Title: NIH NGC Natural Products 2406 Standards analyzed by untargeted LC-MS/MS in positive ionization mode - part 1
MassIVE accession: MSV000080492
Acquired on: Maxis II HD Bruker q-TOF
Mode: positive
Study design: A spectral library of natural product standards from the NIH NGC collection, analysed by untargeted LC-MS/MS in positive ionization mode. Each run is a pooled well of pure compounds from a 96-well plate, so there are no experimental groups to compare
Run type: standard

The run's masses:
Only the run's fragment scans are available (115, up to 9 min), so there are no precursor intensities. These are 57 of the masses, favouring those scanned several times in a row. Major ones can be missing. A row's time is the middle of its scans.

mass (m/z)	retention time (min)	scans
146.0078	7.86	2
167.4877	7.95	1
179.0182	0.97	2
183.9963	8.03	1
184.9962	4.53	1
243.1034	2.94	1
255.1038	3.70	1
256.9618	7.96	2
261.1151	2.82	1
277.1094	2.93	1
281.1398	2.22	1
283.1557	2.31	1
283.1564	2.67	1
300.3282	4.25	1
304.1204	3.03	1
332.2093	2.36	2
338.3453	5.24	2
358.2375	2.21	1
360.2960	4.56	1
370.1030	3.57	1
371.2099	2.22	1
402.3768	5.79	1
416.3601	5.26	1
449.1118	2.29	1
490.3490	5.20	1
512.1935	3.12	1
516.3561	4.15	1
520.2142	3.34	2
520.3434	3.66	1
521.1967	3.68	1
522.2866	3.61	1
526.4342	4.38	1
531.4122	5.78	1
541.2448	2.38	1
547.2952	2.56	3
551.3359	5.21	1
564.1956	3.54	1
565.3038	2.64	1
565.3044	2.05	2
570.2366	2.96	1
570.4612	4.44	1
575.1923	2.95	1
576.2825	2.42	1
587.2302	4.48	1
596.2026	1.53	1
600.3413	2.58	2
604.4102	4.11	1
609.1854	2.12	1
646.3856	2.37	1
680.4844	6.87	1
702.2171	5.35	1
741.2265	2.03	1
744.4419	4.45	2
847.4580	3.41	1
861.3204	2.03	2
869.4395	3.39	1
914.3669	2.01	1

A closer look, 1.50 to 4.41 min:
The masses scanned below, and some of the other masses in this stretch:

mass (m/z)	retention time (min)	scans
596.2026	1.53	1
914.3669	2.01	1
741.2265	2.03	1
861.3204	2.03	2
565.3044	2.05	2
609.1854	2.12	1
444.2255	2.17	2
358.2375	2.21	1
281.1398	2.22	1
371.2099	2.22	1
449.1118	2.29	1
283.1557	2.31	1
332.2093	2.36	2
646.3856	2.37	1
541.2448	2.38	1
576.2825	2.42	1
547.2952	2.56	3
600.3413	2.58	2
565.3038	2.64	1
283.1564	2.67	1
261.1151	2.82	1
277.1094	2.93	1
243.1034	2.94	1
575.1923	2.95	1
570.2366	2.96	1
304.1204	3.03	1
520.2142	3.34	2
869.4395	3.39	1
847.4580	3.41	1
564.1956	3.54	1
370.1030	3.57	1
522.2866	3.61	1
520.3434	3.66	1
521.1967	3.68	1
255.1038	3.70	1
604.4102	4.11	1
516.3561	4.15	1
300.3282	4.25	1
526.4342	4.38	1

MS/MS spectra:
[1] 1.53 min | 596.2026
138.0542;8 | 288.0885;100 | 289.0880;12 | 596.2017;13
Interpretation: Best ion formula, uncertain: C27H34NO14+.
Peaks:
288.0885 C15H14NO5+
289.0880 C19H13O3+
596.2017 precursor

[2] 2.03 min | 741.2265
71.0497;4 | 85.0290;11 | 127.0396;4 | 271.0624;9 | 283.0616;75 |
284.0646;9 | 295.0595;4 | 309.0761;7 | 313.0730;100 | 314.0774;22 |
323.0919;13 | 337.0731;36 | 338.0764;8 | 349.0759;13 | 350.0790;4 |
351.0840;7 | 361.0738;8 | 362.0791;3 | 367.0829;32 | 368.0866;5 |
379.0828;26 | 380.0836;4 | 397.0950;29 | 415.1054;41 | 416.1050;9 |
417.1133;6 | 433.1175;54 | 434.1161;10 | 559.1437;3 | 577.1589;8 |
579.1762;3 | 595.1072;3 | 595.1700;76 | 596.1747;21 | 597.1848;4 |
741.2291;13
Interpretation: Tentatively 7-O-[alpha-rhamnosyl-(1->2)-glucosyl]isovitexin, CC1OC(OC2C(Oc3cc4oc(-c5ccc(O)cc5)cc(=O)c4c(O)c3C3OC(CO)C(O)C(O)C3O)OC(CO)C(O)C2O)C(O)C(O)C1O or a related isomer (C33H40O19, [M+H]+). Likely class: Flavonoids.
Peaks:
85.0290 C4H5O2+
271.0624 C15H11O5+
283.0616 C16H11O5+
295.0595 C17H11O5+
309.0761 C18H13O5+
323.0919 C19H15O5+
349.0759 C13H17O11+
417.1133 C21H21O9+
595.1700 C27H31O15+
741.2291 precursor
Structure candidates for C33H40O19 [M+H]+, most likely first:
20% 7-O-[alpha-rhamnosyl-(1->2)-glucosyl]isovitexin, CC1OC(OC2C(Oc3cc4oc(-c5ccc(O)cc5)cc(=O)c4c(O)c3C3OC(CO)C(O)C(O)C3O)OC(CO)C(O)C2O)C(O)C(O)C1O
4% CC1OC(OCC2OC(Oc3cc4oc(-c5ccc(O)cc5)cc(=O)c4c(O)c3C3OC(CO)C(O)C(O)C3O)C(O)C(O)C2O)C(O)C(O)C1O
76% other

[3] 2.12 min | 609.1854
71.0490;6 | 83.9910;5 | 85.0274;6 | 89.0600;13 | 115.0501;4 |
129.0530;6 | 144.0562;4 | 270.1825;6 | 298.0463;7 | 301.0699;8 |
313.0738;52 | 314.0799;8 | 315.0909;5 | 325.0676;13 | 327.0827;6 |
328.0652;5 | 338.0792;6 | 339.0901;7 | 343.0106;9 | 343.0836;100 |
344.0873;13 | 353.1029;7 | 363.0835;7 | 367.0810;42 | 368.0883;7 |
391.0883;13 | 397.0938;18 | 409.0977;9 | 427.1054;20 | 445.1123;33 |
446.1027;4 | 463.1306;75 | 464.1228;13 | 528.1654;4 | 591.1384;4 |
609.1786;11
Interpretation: Tentatively Diosmetin 8-C-(2''-rhamnosylglucoside), COc1ccc(-c2cc(=O)c3c(O)cc(O)c(C4OC(CO)C(O)C(O)C4OC4OC(C)C(O)C(O)C4O)c3o2)cc1O or a related isomer (C28H32O15, [M+H]+). Likely class: Flavonoids.
Peaks:
71.0490 C4H7O+
85.0274 C4H5O2+
89.0600 C4H9O2+
129.0530 C6H9O3+
301.0699 C16H13O6+
315.0909 C10H19O11+
353.1029 C20H17O6+
367.0810 C20H15O7+
391.0883 C15H19O12+
409.0977 C15H21O13+
445.1123 C22H21O10+
609.1786 precursor

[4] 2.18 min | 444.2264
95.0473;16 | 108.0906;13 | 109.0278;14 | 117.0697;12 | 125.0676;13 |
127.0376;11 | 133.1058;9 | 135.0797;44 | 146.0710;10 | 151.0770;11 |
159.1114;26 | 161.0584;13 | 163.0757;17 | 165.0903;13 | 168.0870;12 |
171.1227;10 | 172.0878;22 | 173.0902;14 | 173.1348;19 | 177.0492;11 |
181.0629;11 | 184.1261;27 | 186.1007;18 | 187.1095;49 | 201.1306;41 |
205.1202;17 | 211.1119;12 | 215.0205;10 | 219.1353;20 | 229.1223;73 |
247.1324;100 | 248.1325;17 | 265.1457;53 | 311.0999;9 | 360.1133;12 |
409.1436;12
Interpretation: Best ion formula, uncertain: C21H34NO9+.
Peaks:
95.0473 C6H7O+
109.0278 C6H5O2+
117.0697 C9H9+
127.0376 C6H7O3+
135.0797 C9H11O+
151.0770 C9H11O2+
161.0584 C10H9O2+
163.0757 C10H11O2+
165.0903 C10H13O2+
168.0870 C5H14NO5+
181.0629 C13H9O+
205.1202 C13H17O2+
211.1119 C15H15O+
215.0205 C8H7O7+
229.1223 C15H17O2+
247.1324 C15H19O3+

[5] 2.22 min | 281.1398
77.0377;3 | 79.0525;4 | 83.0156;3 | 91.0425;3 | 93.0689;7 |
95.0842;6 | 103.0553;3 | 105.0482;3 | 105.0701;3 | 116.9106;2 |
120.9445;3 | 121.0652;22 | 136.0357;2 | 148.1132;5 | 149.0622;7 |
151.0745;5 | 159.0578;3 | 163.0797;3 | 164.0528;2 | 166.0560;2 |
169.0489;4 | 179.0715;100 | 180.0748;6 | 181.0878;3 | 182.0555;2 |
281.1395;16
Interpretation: Best ion formula, uncertain: C15H21O5+.
Peaks:
79.0525 C6H7+
93.0689 C7H9+
95.0842 C7H11+
121.0652 C8H9O+
151.0745 C9H11O2+
169.0489 C8H9O4+
179.0715 C10H11O3+
281.1395 precursor

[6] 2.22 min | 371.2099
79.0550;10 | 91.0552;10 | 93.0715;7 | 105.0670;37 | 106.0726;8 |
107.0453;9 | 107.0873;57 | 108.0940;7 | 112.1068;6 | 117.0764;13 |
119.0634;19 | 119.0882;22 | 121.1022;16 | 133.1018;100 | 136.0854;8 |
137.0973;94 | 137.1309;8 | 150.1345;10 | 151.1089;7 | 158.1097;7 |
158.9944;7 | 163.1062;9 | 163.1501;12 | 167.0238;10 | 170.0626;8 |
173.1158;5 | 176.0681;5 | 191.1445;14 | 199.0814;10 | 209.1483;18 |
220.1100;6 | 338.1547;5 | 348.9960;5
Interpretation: Best ion formula, uncertain: C19H31O7+.
Peaks:
79.0550 C6H7+
91.0552 C7H7+
93.0715 C7H9+
107.0873 C8H11+
121.1022 C9H13+
133.1018 C10H13+
137.0973 C9H13O+
137.1309 C10H17+
163.1501 C12H19+
173.1158 C9H17O3+
191.1445 C13H19O+
199.0814 C6H15O7+

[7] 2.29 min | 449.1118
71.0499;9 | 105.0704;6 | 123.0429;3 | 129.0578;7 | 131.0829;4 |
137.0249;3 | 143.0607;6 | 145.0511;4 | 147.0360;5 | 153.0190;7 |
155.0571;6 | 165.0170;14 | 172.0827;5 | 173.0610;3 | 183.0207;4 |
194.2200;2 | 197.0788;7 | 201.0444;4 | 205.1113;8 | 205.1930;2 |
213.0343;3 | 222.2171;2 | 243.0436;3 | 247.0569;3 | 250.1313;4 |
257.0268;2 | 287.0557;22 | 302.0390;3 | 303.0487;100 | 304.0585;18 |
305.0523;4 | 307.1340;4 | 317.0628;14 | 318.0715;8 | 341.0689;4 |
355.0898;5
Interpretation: Ion formula C21H21O11+; adduct and structure open. Likely class: Flavonoids.
Peaks:
71.0499 C4H7O+
105.0704 C8H9+
153.0190 C7H5O4+
165.0170 C8H5O4+
197.0788 C10H13O4+
287.0557 C15H11O6+
303.0487 C15H11O7+
317.0628 C16H13O7+

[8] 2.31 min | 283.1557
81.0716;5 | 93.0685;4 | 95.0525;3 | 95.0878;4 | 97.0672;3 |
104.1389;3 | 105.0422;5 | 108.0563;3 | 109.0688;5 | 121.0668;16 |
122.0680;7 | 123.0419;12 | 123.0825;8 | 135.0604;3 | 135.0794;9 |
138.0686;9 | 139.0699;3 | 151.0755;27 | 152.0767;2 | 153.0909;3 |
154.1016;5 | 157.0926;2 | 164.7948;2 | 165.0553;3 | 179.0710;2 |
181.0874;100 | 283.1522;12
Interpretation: Likely formula C15H22O5 ([M+H]+, ion C15H23O5+).
Peaks:
81.0716 C6H9+
135.0794 C9H11O+
151.0755 C9H11O2+
181.0874 C10H13O3+
283.1522 precursor

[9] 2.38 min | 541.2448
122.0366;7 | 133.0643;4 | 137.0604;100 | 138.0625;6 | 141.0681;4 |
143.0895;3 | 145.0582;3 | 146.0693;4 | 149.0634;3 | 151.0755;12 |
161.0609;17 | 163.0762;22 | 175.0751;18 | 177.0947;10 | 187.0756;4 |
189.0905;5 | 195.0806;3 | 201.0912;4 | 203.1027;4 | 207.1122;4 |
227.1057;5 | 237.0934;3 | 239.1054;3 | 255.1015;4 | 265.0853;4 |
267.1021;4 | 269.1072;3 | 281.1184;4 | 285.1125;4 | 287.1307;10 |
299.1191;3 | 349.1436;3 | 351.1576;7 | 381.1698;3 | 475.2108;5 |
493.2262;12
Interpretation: Likely formula C30H36O9 ([M+H]+, ion C30H37O9+).
Peaks:
137.0604 C8H9O2+
151.0755 C9H11O2+
161.0609 C10H9O2+
163.0762 C10H11O2+
175.0751 C11H11O2+
187.0756 C12H11O2+
189.0905 C12H13O2+
227.1057 C15H15O2+
267.1021 C17H15O3+
285.1125 C17H17O4+
351.1576 C22H23O4+
475.2108 C29H31O6+
493.2262 C29H33O7+

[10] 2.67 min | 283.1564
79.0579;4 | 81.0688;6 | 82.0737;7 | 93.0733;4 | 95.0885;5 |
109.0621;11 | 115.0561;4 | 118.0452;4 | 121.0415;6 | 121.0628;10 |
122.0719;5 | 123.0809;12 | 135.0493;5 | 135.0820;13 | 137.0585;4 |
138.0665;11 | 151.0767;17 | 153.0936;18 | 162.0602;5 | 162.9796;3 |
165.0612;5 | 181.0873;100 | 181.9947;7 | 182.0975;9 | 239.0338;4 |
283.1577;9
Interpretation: Likely formula C15H22O5 ([M+H]+, ion C15H23O5+).
Peaks:
81.0688 C6H9+
115.0561 C9H7+
123.0809 C8H11O+
135.0820 C9H11O+
137.0585 C8H9O2+
151.0767 C9H11O2+
181.0873 C10H13O3+

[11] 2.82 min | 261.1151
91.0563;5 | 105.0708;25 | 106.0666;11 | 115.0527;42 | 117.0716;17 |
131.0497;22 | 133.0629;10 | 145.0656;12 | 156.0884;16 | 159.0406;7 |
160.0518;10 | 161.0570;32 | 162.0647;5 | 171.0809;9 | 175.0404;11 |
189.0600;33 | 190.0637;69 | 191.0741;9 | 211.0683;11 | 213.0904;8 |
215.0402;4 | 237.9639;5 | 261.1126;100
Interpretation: Best ion formula, uncertain: C15H17O4+.
Peaks:
105.0708 C8H9+
115.0527 C9H7+
117.0716 C9H9+
131.0497 C9H7O+
133.0629 C9H9O+
145.0656 C10H9O+
171.0809 C12H11O+
175.0404 C10H7O3+
213.0904 C14H13O2+
261.1126 precursor

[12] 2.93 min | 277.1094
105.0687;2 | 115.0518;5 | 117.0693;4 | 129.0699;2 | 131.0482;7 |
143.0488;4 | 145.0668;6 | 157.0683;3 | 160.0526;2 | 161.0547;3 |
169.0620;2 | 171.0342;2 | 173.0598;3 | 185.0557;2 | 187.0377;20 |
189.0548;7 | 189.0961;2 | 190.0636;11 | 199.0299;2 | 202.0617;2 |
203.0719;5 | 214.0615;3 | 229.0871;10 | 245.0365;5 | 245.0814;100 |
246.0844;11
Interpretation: Likely formula C15H16O5 ([M+H]+, ion C15H17O5+). Likely class: Coumarins and derivatives.
Peaks:
131.0482 C9H7O+
143.0488 C10H7O+
187.0377 C11H7O3+
189.0548 C11H9O3+
203.0719 C12H11O3+
229.0871 C14H13O3+
245.0814 C14H13O4+

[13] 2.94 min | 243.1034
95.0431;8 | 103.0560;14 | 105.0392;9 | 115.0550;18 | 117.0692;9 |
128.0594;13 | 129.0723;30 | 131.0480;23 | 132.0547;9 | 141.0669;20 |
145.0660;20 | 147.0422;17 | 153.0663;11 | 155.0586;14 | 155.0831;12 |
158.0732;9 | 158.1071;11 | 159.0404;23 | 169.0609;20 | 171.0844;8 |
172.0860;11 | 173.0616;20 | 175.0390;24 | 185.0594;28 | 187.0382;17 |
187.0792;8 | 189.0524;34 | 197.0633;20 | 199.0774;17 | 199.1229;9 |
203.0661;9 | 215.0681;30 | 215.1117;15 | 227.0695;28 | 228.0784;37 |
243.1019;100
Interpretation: Best ion formula, uncertain: C15H15O3+.

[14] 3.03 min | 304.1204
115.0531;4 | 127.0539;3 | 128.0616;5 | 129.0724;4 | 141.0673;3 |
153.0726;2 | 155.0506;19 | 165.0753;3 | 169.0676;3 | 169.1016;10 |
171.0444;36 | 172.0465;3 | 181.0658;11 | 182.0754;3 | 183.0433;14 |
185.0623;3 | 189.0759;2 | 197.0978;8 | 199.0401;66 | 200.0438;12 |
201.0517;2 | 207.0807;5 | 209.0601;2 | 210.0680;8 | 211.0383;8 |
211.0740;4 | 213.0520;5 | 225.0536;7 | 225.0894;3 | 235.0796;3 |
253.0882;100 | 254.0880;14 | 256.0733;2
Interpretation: Best ion formula, uncertain: C16H18NO5+.
Peaks:
115.0531 C9H7+
155.0506 C11H7O+
169.1016 C13H13+
171.0444 C11H7O2+
181.0658 C13H9O+
183.0433 C12H7O2+
197.0978 C14H13O+
199.0401 C12H7O3+
207.0807 C15H11O+
211.0383 C13H7O3+
211.0740 C14H11O2+
225.0536 C14H9O3+

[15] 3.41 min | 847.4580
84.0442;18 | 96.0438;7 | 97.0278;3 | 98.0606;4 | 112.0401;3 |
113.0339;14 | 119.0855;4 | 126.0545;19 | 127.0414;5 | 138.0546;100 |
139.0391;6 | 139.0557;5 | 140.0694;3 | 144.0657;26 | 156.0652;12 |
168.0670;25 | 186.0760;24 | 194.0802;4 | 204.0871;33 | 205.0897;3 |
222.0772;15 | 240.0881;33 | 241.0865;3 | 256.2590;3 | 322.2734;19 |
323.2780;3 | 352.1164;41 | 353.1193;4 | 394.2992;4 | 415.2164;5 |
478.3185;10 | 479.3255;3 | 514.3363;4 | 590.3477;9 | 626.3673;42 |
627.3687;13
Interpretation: Best ion formula, uncertain: C39H67N4O16+.
Peaks:
84.0442 C4H6NO+
96.0438 C5H6NO+
113.0339 C4H5N2O2+
126.0545 C6H8NO2+
138.0546 C7H8NO2+
139.0391 C7H7O3+
144.0657 C6H10NO3+
156.0652 C7H10NO3+
168.0670 C8H10NO3+
186.0760 C8H12NO4+
194.0802 C10H12NO3+
204.0871 C8H14NO5+
222.0772 C11H12NO4+
240.0881 C11H14NO5+
478.3185 C27H44NO6+

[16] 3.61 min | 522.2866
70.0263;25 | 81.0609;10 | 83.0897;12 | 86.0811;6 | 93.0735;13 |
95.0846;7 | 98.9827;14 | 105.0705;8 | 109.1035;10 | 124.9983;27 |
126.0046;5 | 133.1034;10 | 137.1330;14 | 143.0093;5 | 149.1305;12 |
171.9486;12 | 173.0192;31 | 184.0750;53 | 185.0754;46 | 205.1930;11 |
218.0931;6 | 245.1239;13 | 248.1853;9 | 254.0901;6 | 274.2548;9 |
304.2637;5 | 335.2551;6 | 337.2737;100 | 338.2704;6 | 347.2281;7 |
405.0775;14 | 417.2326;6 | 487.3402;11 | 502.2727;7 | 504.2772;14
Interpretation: Tentatively the lipid LPS 18:2 (C24H44NO9P, [M+H]+).
Peaks:
95.0846 C7H11+
98.9827 H4O4P+
105.0705 C8H9+
124.9983 C2H6O4P+
137.1330 C10H17+
143.0093 C2H8O5P+
173.0192 C3H10O6P+
205.1930 C15H25+
218.0931 C9H17NO3P+
248.1853 C12H26NO4+
274.2548 C19H32N+
304.2637 C20H34NO+
335.2551 C21H35O3+
337.2737 C21H37O3+
338.2704 C20H36NO3+
504.2772 C24H43NO8P+

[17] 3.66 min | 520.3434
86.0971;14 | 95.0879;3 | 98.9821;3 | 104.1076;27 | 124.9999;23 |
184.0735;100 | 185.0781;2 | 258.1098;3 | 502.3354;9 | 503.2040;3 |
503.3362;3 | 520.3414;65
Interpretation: Likely formula C26H50NO7P ([M+H]+, ion C26H51NO7P+).
Peaks:
86.0971 C5H12N+
104.1076 C5H14NO+
124.9999 C2H6O4P+
184.0735 C5H15NO4P+
520.3414 precursor

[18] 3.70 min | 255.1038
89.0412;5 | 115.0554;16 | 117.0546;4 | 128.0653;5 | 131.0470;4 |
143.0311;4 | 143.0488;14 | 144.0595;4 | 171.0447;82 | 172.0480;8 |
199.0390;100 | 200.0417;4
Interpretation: Ion formula C16H15O3+; adduct and structure open.
Peaks:
115.0554 C9H7+
143.0488 C10H7O+
171.0447 C11H7O2+
199.0390 C12H7O3+
Structure candidates for C16H16O4 [M+H-H2O]+, most likely first:
21% 2',6'-dihydroxy-4'-methoxydihydrochalcone, COc1cc(O)c(C(=O)CCc2ccccc2)c(O)c1
79% other

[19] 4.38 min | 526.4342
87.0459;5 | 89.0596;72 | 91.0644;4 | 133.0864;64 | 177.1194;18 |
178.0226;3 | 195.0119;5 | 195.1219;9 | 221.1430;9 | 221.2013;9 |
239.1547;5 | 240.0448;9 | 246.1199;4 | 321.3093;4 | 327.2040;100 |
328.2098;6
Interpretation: Likely formula C27H56O8 ([M+NH4]+, ion C27H60NO8+). A better scan would help confirm this.
Peaks:
87.0459 C4H7O2+
195.1219 C8H19O5+
327.2040 C14H31O8+
Structure candidates for C27H56O8 [M+NH4]+, most likely first:
6% CCCCCCCCCCCCCOCCOCCOCCOCCOCCOCCOCCO
4% CCCCCCCCCCCC(C)OCCOCCOCCOCCOCCOCCOCCO (in silico)
90% other

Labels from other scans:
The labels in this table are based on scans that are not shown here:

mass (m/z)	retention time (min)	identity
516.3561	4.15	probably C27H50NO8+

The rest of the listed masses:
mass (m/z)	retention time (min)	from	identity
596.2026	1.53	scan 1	tentatively C27H34NO14+
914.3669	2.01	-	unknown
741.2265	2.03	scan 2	tentatively 7-O-[alpha-rhamnosyl-(1->2)-glucosyl]isovitexin or an isomer, C33H40O19 [M+H]+
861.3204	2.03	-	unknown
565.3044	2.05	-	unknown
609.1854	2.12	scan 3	tentatively Diosmetin 8-C-(2''-rhamnosylglucoside) or an isomer, C28H32O15 [M+H]+
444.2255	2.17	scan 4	tentatively C21H34NO9+
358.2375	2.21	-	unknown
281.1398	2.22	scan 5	tentatively C15H21O5+
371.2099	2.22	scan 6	tentatively C19H31O7+
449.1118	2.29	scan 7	C21H21O11+
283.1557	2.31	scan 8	probably C15H22O5 [M+H]+
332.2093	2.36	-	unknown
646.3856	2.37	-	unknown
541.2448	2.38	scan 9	probably C30H36O9 [M+H]+
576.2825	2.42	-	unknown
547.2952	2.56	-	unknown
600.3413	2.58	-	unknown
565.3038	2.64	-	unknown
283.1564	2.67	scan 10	probably C15H22O5 [M+H]+
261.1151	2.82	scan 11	tentatively C15H17O4+
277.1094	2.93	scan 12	probably C15H16O5 [M+H]+
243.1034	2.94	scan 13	tentatively C15H15O3+
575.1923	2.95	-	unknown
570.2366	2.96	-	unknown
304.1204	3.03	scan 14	tentatively C16H18NO5+
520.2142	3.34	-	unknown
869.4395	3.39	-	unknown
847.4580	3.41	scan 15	tentatively C39H67N4O16+
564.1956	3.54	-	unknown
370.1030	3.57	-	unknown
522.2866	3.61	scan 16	tentatively LPS 18:2, C24H44NO9P [M+H]+
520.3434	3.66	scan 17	probably C26H50NO7P [M+H]+
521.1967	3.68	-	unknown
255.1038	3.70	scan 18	C16H15O3+
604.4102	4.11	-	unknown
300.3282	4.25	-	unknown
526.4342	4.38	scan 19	probably C27H56O8 [M+NH4]+